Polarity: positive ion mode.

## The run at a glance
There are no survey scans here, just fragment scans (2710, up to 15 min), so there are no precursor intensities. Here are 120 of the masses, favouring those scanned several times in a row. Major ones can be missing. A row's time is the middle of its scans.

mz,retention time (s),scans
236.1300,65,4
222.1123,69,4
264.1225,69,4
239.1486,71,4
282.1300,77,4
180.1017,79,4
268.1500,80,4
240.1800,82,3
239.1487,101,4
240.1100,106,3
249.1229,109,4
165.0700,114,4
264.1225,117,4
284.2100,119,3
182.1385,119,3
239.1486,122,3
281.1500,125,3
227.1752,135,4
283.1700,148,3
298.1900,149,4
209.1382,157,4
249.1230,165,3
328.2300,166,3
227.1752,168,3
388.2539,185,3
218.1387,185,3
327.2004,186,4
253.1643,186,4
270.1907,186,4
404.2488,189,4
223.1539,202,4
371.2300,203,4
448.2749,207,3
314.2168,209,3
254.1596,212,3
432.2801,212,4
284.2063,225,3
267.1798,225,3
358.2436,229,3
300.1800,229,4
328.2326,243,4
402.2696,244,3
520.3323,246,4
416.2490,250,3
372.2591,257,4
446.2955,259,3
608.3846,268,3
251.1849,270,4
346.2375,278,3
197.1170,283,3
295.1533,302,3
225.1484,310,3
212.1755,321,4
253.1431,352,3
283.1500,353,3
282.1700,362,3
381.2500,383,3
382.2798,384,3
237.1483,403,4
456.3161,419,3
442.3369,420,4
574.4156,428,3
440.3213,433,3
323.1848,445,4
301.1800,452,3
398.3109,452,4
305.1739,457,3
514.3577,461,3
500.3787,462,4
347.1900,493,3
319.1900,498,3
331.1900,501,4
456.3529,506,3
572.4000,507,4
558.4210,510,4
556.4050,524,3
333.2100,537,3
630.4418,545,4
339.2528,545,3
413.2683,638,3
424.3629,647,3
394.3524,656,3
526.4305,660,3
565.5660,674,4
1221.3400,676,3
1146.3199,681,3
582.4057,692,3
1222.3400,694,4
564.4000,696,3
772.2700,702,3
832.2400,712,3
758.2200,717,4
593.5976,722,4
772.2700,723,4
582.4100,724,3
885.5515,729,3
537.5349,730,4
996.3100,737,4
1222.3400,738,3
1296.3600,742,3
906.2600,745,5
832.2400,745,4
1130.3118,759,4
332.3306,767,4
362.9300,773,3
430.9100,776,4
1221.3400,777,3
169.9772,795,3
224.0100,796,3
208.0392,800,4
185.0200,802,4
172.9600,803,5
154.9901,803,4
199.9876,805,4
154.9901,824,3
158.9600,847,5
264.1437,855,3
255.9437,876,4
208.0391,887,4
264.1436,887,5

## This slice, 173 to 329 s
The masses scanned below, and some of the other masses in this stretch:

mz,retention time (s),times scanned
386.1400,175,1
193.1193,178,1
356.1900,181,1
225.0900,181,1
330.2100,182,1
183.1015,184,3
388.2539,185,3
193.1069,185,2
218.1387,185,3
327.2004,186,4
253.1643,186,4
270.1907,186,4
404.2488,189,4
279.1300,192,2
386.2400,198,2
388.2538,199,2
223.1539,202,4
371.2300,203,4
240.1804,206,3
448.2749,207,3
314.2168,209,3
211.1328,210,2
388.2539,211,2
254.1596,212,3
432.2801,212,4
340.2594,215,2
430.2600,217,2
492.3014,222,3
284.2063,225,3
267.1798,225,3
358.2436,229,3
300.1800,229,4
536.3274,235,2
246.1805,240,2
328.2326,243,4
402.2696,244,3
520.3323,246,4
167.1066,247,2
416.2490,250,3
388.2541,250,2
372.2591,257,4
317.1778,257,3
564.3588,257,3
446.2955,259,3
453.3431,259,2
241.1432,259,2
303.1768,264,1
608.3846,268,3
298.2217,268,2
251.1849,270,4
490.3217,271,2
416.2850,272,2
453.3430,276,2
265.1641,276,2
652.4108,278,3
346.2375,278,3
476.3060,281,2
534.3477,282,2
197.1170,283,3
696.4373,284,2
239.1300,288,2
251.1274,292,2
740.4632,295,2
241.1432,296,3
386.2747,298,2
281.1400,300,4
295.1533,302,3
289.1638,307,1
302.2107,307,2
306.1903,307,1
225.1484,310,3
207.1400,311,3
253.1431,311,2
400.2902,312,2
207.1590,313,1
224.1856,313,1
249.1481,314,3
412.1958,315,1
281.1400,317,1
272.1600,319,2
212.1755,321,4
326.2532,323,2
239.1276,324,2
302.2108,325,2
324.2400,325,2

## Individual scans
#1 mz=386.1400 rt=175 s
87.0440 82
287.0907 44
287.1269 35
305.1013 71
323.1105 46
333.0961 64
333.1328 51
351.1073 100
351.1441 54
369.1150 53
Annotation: Reads as metal adduct ion.

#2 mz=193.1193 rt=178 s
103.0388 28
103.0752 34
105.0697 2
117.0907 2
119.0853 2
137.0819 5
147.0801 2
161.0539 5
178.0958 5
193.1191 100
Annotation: Ion formula probably C8H13N6+. The call may need more than this one scan.

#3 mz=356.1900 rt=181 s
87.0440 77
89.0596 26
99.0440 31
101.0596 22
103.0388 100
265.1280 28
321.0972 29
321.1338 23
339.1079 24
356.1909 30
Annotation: Ion C14H30NO9+, likely [M+NH4]+ of C14H26O9; structure open. A better scan would help confirm this.
Assigned peaks: 356.1909 C14H30NO9+ (precursor) | 265.1280 C11H21O7+ | 103.0388 C4H7O3+ | 101.0596 C5H9O2+ | 99.0440 C5H7O2+ | 89.0596 C4H9O2+ | 87.0440 C4H7O2+
Candidates for C14H26O9 [M+NH4]+, with the chance of each: CCOC(=O)COCCOCCOCCOCCOCC(=O)O (15%) | other (85%)

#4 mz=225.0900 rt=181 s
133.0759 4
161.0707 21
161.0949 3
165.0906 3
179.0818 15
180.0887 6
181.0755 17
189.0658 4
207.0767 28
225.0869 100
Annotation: By mass alone: 133.0759 C8H9N2+.

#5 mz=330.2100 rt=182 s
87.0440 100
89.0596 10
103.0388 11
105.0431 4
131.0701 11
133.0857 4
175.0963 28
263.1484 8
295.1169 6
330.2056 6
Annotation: By mass alone: 131.0701 C6H11O3+, 103.0388 C4H7O3+, 89.0596 C4H9O2+, 87.0440 C4H7O2+. Candidate ion formulas, none certain: C17H32NO3S+, score 0.13.

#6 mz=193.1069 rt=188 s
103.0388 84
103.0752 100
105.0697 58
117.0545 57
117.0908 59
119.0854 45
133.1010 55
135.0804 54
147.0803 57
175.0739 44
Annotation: Ion formula probably C8H17O5+.

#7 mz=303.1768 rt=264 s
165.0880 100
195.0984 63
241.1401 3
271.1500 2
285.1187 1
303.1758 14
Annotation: Ion C13H28NaO6+, likely [M+Na]+ of C13H28O6; structure open. Class: Organooxygen compounds. Another ion of the same compound would help confirm this.

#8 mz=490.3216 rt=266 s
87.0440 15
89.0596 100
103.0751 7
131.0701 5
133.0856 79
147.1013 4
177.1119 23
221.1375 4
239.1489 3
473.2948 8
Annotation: Likely COCCOCCOCCOCCOCCOCCOCCOCCOCCOCCO (C21H44O11, [M+NH4]+). Class: Organooxygen compounds.
Assigned peaks: 473.2948 C21H45O11+ | 177.1119 C8H17O4+ | 131.0701 C6H11O3+ | 103.0751 C5H11O2+ (piece *CCOCCOC) | 89.0596 C4H9O2+ | 87.0440 C4H7O2+
Candidates for C21H44O11 [M+NH4]+, with the chance of each: COCCOCCOCCOCCOCCOCCOCCOCCOCCOCCO (73%) | other (27%)

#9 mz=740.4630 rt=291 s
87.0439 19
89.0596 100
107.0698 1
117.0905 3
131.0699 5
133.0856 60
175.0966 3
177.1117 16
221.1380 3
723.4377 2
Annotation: Likely HO-PEG16-OH, OCCOCCOCCOCCOCCOCCOCCOCCOCCOCCOCCOCCOCCOCCOCCOCCO (C32H66O17, [M+NH4]+). Class: Organooxygen compounds.
Assigned peaks: 177.1117 C8H17O4+ (piece *CCOCCOCCOCCO) | 131.0699 C6H11O3+ | 89.0596 C4H9O2+ (piece *CCOCCO) | 87.0439 C4H7O2+
Candidates for C32H66O17 [M+NH4]+, with the chance of each: HO-PEG16-OH, OCCOCCOCCOCCOCCOCCOCCOCCOCCOCCOCCOCCOCCOCCOCCOCCO (84%) | other (16%)

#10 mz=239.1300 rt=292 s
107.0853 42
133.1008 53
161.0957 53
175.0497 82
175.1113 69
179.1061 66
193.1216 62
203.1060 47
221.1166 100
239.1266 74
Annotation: Ion formula probably C13H19O4+.
Assigned peaks: 239.1266 C13H19O4+ (precursor) | 221.1166 C13H17O3+ | 203.1060 C13H15O2+ | 193.1216 C12H17O2+ | 179.1061 C11H15O2+ | 175.1113 C12H15O+ | 161.0957 C11H13O+ | 107.0853 C8H11+

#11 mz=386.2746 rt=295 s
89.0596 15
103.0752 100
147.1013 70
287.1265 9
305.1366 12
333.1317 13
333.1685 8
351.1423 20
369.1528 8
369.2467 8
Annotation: Ion C17H40NO8+, likely [M+NH4]+ of C17H36O8; structure open. Class: Organooxygen compounds.
Assigned peaks: 369.2467 C17H37O8+ | 147.1013 C7H15O3+ | 103.0752 C5H11O2+ | 89.0596 C4H9O2+
Candidates for C17H36O8 [M+NH4]+, with the chance of each: CCOCCOCCOCCOCCOCCOCCOCCOC (9%) | 1,3-bis[2-[2-(2-methoxyethoxy)ethoxy]ethoxy]propane, COCCOCCOCCOCCCOCCOCCOCCOC (8%) | other (83%)

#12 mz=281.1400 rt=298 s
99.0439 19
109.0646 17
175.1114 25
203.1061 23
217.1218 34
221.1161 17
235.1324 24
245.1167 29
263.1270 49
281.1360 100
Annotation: By mass alone: 109.0646 C7H9O+, 99.0439 C5H7O2+.

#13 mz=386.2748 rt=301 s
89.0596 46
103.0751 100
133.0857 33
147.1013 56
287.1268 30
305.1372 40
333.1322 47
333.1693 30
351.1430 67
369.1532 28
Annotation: Tentatively 1,3-bis[2-[2-(2-methoxyethoxy)ethoxy]ethoxy]propane, COCCOCCOCCOCCCOCCOCCOCCOC or a related isomer (C17H36O8, [M+NH4]+). Much of the strong signal is not assigned to this ion.

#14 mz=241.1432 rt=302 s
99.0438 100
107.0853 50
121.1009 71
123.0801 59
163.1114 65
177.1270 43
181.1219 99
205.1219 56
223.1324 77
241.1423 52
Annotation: Ion C13H21O4+, likely [M+H]+ of C13H20O4; structure open. A better scan would help confirm this.
Assigned peaks: 241.1423 C13H21O4+ (precursor) | 223.1324 C13H19O3+ | 205.1219 C13H17O2+ | 181.1219 C11H17O2+ | 177.1270 C12H17O+ | 163.1114 C11H15O+ | 123.0801 C8H11O+ | 107.0853 C8H11+ | 99.0438 C5H7O2+

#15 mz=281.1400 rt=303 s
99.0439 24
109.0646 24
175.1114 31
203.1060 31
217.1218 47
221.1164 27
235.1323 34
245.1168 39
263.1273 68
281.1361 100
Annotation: By mass alone: 109.0646 C7H9O+, 99.0439 C5H7O2+.

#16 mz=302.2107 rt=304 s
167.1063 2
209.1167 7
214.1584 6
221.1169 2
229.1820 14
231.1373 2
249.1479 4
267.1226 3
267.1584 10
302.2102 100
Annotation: Not annotated.

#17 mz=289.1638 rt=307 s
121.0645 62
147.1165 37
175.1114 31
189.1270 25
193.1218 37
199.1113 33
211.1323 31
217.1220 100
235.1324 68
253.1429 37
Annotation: Ion C14H25O6+, likely [M+H]+ of C14H24O6; structure open.
Assigned peaks: 253.1429 C14H21O4+ | 235.1324 C14H19O3+ | 217.1220 C14H17O2+ | 211.1323 C12H19O3+ | 199.1113 C14H15O+ | 193.1218 C12H17O2+ | 189.1270 C13H17O+ | 175.1114 C12H15O+ | 147.1165 C11H15+ | 121.0645 C8H9O+
Candidates for C14H24O6 [M+H]+, with the chance of each: 3,10-dihydroxy-4,9-dimethyldodec-6-enedioic acid, CC(CC=CCC(C)C(O)CC(=O)O)C(O)CC(=O)O (30%) | other (70%)

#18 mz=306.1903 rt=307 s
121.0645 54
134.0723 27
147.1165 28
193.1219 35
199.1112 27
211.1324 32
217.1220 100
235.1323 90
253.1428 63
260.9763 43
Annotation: Comes out with scan 17, and the two masses fit one molecule, C14H24O6, as [M+H]+ there and [M+NH4]+ here. The ion is then C14H28NO6+.
Assigned peaks: 253.1428 C14H21O4+ | 235.1323 C14H19O3+ | 217.1220 C14H17O2+ | 211.1324 C12H19O3+ | 193.1219 C12H17O2+ | 147.1165 C11H15+ | 134.0723 C9H10O+• | 121.0645 C8H9O+
Candidates for C14H24O6 [M+NH4]+, with the chance of each: 3,10-dihydroxy-4,9-dimethyldodec-6-enedioic acid, CC(CC=CCC(C)C(O)CC(=O)O)C(O)CC(=O)O (29%) | other (71%)

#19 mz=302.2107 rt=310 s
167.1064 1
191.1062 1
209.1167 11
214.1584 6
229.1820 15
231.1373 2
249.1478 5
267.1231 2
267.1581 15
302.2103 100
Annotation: Unassigned.

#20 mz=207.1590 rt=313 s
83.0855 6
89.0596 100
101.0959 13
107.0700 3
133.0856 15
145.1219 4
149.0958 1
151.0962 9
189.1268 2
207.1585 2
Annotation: The ion is C10H23O4+. Class: Organooxygen compounds.
Assigned peaks: 207.1585 C10H23O4+ (precursor) | 151.0962 C6H15O4+ | 101.0959 C6H13O+ | 89.0596 C4H9O2+ | 83.0855 C6H11+

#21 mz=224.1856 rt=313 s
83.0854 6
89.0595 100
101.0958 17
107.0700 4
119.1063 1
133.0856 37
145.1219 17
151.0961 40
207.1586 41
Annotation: Triethylene glycol monobutyl ether, CCCCOCCOCCOCCO; C10H22O4, [M+NH4]+. No standard was run. Class: Organooxygen compounds.
Assigned peaks: 207.1586 C10H23O4+ | 151.0961 C6H15O4+ (piece *OCCOCCOCCO) | 145.1219 C8H17O2+ (piece *CCOCCOCCCC) | 101.0958 C6H13O+ (piece *CCOCCCC) | 89.0595 C4H9O2+ (piece *CCOCCO) | 83.0854 C6H11+
Candidates for C10H22O4 [M+NH4]+, with the chance of each: Triethylene glycol monobutyl ether, CCCCOCCOCCOCCO (96%) | other (4%)

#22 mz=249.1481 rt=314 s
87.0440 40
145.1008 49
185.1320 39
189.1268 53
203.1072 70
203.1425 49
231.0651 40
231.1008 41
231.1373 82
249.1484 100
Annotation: Ion C15H21O3+, likely [M+H]+ of C15H20O3; structure open. Class: Prenol lipids.
Assigned peaks: 249.1484 C15H21O3+ (precursor) | 231.1373 C15H19O2+ | 203.1425 C14H19O+ | 203.1072 C13H15O2+ | 189.1268 C13H17O+ | 185.1320 C14H17+ | 87.0440 C4H7O2+

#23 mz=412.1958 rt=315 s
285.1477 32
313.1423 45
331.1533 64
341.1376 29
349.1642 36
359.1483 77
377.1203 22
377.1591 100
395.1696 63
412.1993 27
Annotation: Ion C20H30NO8+, likely [M+NH4]+ of C20H26O8; structure open.
Assigned peaks: 412.1993 C20H30NO8+ (precursor) | 395.1696 C20H27O8+ | 377.1591 C20H25O7+ | 359.1483 C20H23O6+ | 349.1642 C19H25O6+ | 341.1376 C20H21O5+ | 331.1533 C19H23O5+ | 313.1423 C19H21O4+ | 285.1477 C18H21O3+

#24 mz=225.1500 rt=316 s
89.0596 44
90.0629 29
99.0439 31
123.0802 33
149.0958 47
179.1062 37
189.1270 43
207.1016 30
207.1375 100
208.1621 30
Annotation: By mass alone: 149.0958 C10H13O+, 123.0802 C8H11O+, 99.0439 C5H7O2+, 89.0596 C4H9O2+.

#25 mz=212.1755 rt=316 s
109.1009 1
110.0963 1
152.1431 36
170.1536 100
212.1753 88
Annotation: Ion C11H22N3O+, likely [M+H]+ of C11H21N3O; structure open.
Assigned peaks: 212.1753 C11H22N3O+ (precursor) | 170.1536 C10H20NO+ | 152.1431 C10H18N+

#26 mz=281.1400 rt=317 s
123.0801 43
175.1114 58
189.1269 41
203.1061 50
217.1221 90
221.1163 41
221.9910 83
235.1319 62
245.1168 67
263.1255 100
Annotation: By mass alone: 123.0801 C8H11O+.

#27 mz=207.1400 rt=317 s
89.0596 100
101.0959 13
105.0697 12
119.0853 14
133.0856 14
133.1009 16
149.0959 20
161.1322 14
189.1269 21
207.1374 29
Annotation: Ion C13H19O2+, likely [M+H]+ of C13H18O2; structure open.
Assigned peaks: 207.1374 C13H19O2+ (precursor) | 189.1269 C13H17O+ | 161.1322 C12H17+ | 149.0959 C10H13O+ | 119.0853 C9H11+ | 105.0697 C8H9+ | 101.0959 C6H13O+

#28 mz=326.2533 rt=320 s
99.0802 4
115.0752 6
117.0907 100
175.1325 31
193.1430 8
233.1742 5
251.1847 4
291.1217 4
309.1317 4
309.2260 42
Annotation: Tentatively PPG (5), CC(O)COC(C)COC(C)COC(C)COC(C)CO or a related isomer (C15H32O6, [M+NH4]+). Class: Organooxygen compounds.
Assigned peaks: 309.2260 C15H33O6+ | 233.1742 C12H25O4+ | 193.1430 C9H21O4+ | 175.1325 C9H19O3+ | 117.0907 C6H13O2+ | 115.0752 C6H11O2+ | 99.0802 C6H11O+
Candidates for C15H32O6 [M+NH4]+, with the chance of each: PPG (5), CC(O)COC(C)COC(C)COC(C)COC(C)CO (33%) | OCCCOCCCOCCCOCCCOCCCO (22%) | CC(O)COCC(C)OCC(C)OCC(C)OCC(C)O (in silico) (6%) | CC(O)COC(C)COCC(C)OCC(C)OCC(C)O (4%) | CC(O)COCC(C)OC(C)COCC(C)OC(C)CO (3%) | other (32%)

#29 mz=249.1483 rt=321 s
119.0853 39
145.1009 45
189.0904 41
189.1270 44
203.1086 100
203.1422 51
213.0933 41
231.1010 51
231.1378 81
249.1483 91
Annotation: The ion is C15H21O3+.
Assigned peaks: 249.1483 C15H21O3+ (precursor) | 231.1378 C15H19O2+ | 203.1422 C14H19O+ | 189.1270 C13H17O+ | 189.0904 C12H13O2+ | 119.0853 C9H11+

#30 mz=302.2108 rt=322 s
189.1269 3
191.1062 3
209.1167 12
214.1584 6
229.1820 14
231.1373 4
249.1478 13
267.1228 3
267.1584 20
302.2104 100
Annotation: Not annotated.

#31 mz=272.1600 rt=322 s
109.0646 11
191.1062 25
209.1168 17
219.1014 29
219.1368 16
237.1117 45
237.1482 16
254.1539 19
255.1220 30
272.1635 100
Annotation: By mass alone: 109.0646 C7H9O+.

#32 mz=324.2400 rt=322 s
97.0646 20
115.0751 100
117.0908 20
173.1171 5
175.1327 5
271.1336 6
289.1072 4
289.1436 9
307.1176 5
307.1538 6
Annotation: By mass alone: 117.0908 C6H13O2+, 115.0751 C6H11O2+, 97.0646 C6H9O+.

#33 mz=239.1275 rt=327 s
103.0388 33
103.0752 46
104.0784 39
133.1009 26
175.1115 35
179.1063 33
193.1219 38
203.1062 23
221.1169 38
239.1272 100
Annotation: The ion is C13H19O4+.
Assigned peaks: 239.1272 C13H19O4+ (precursor) | 221.1169 C13H17O3+ | 203.1062 C13H15O2+ | 193.1219 C12H17O2+ | 179.1063 C11H15O2+ | 175.1115 C12H15O+ | 103.0752 C5H11O2+ | 103.0388 C4H7O3+

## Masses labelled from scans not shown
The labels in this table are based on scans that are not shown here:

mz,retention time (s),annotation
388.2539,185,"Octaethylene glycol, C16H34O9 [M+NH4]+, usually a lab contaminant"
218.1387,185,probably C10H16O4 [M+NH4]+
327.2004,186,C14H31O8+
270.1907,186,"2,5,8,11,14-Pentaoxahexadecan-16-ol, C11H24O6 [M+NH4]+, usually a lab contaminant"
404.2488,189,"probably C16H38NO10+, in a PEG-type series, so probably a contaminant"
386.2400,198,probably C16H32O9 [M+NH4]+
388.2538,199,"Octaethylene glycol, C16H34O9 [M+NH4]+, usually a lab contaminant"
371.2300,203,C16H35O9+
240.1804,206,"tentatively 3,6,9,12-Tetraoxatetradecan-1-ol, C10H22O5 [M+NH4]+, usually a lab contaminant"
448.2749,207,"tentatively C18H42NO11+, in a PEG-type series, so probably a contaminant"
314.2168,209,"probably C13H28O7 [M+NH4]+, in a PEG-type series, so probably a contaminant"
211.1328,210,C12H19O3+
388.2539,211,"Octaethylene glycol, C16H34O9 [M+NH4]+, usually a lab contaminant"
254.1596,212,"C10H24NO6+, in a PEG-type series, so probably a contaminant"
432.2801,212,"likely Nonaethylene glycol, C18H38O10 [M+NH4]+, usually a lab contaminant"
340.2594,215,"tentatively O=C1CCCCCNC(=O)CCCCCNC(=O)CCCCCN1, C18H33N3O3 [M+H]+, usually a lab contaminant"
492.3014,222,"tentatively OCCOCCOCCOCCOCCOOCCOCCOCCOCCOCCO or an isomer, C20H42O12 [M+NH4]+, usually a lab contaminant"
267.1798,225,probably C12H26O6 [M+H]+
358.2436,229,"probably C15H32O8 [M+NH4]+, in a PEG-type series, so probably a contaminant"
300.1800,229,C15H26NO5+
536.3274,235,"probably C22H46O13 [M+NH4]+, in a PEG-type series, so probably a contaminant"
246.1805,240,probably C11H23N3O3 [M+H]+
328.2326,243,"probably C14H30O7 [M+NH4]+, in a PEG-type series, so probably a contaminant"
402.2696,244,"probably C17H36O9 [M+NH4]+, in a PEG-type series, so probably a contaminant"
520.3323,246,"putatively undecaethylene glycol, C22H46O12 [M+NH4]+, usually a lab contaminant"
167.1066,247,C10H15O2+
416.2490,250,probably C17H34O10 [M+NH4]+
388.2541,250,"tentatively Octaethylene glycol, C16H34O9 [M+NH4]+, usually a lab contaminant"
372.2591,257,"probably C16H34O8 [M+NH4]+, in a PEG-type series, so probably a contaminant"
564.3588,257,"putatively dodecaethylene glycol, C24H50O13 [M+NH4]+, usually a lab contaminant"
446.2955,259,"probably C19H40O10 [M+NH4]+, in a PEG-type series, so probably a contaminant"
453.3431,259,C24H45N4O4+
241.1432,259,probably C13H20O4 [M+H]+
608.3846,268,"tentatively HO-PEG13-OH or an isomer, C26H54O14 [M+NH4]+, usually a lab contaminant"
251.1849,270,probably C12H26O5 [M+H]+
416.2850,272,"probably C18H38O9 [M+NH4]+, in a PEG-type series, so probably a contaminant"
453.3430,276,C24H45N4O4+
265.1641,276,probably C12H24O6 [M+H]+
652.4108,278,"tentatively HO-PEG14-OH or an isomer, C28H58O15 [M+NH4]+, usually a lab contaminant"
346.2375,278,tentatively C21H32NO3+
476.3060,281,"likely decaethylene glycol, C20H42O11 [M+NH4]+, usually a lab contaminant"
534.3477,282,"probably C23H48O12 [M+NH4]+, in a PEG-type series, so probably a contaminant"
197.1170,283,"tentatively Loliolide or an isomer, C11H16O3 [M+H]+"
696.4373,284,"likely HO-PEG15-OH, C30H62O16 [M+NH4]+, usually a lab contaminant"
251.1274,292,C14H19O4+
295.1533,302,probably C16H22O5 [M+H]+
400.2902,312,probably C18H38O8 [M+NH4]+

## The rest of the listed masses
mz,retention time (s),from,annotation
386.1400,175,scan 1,probably a metal adduct ion
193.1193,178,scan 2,tentatively C8H13N6+
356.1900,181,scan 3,probably C14H26O9 [M+NH4]+
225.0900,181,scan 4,not assigned
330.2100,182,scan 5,not assigned
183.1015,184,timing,probably [M+H-H2O]+ of the molecule that gives 218.1387 (C10H16O4)
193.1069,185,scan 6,tentatively C8H17O5+
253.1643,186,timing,"probably [M+H]+ of the molecule that gives 270.1907 (2,5,8,11,14-Pentaoxahexadecan-16-ol), usually a lab contaminant"
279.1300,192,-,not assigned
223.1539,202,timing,"probably [M+H]+ of the molecule that gives 240.1804 (tentatively 3,6,9,12-Tetraoxatetradecan-1-ol), usually a lab contaminant"
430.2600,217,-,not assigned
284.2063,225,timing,probably [M+NH4]+ of the molecule that gives 267.1798 (C12H26O6)
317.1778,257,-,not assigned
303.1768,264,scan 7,probably C13H28O6 [M+Na]+
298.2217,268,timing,probably [M+NH4]+ of the molecule that gives 303.1768 (C13H28O6)
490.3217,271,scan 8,"likely COCCOCCOCCOCCOCCOCCOCCOCCOCCOCCO, C21H44O11 [M+NH4]+, usually a lab contaminant"
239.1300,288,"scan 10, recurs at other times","tentatively C13H19O4+ (perhaps background, or a peak's tail)"
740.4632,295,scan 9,"likely HO-PEG16-OH, C32H66O17 [M+NH4]+, usually a lab contaminant"
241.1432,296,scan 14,probably C13H20O4 [M+H]+
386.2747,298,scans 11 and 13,"tentatively 1,3-bis[2-[2-(2-methoxyethoxy)ethoxy]ethoxy]propane or an isomer, C17H36O8 [M+NH4]+ (the spectrum may be mixed), usually a lab contaminant"
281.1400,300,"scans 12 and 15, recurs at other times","not assigned (perhaps background, or a peak's tail)"
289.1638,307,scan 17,probably C14H24O6 [M+H]+
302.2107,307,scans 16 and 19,not assigned
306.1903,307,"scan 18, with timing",probably [M+NH4]+ of the molecule that gives 289.1638 (C14H24O6)
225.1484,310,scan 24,not assigned
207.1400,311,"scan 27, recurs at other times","probably C13H18O2 [M+H]+ (perhaps background, or a peak's tail)"
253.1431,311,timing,probably [M+H-2H2O]+ of the molecule that gives 289.1638 (C14H24O6)
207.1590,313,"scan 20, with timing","probably [M+H]+ of the molecule that gives 224.1856 (Triethylene glycol monobutyl ether), usually a lab contaminant"
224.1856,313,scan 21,"Triethylene glycol monobutyl ether, C10H22O4 [M+NH4]+, usually a lab contaminant"
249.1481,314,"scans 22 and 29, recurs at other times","probably C15H20O3 [M+H]+ (perhaps background, or a peak's tail)"
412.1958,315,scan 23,probably C20H26O8 [M+NH4]+
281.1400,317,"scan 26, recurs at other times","not assigned (perhaps background, or a peak's tail)"
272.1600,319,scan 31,not assigned
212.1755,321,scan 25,probably C11H21N3O [M+H]+
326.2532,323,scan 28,"tentatively PPG (5) or an isomer, C15H32O6 [M+NH4]+, usually a lab contaminant"
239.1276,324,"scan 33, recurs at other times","C13H19O4+ (perhaps background, or a peak's tail)"
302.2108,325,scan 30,not assigned
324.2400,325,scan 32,not assigned

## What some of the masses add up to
- At 185 s, 2 masses probably come from one molecule, C10H16O4: 218.1387 [M+NH4]+ and 183.1015 [M+H-H2O]+.
- At 186 s, 2 masses probably come from one molecule, 2,5,8,11,14-Pentaoxahexadecan-16-ol (C11H24O6), usually a lab contaminant: 270.1907 [M+NH4]+ and 253.1643 [M+H]+.
- At 206 s, 2 masses probably come from one molecule, tentatively 3,6,9,12-Tetraoxatetradecan-1-ol (C10H22O5), usually a lab contaminant: 240.1804 [M+NH4]+ and 223.1539 [M+H]+.
- At 225 s, 2 masses probably come from one molecule, C12H26O6: 267.1798 [M+H]+ and 284.2063 [M+NH4]+.
- At 264 s, 2 masses probably come from one molecule, C13H28O6: 303.1768 [M+Na]+ and 298.2217 [M+NH4]+.
- At 307 s, 3 masses probably come from one molecule, C14H24O6: 289.1638 [M+H]+, 306.1903 [M+NH4]+ and 253.1431 [M+H-2H2O]+.
- At 313 s, 2 masses probably come from one molecule, Triethylene glycol monobutyl ether (C10H22O4), usually a lab contaminant: 224.1856 [M+NH4]+ and 207.1590 [M+H]+.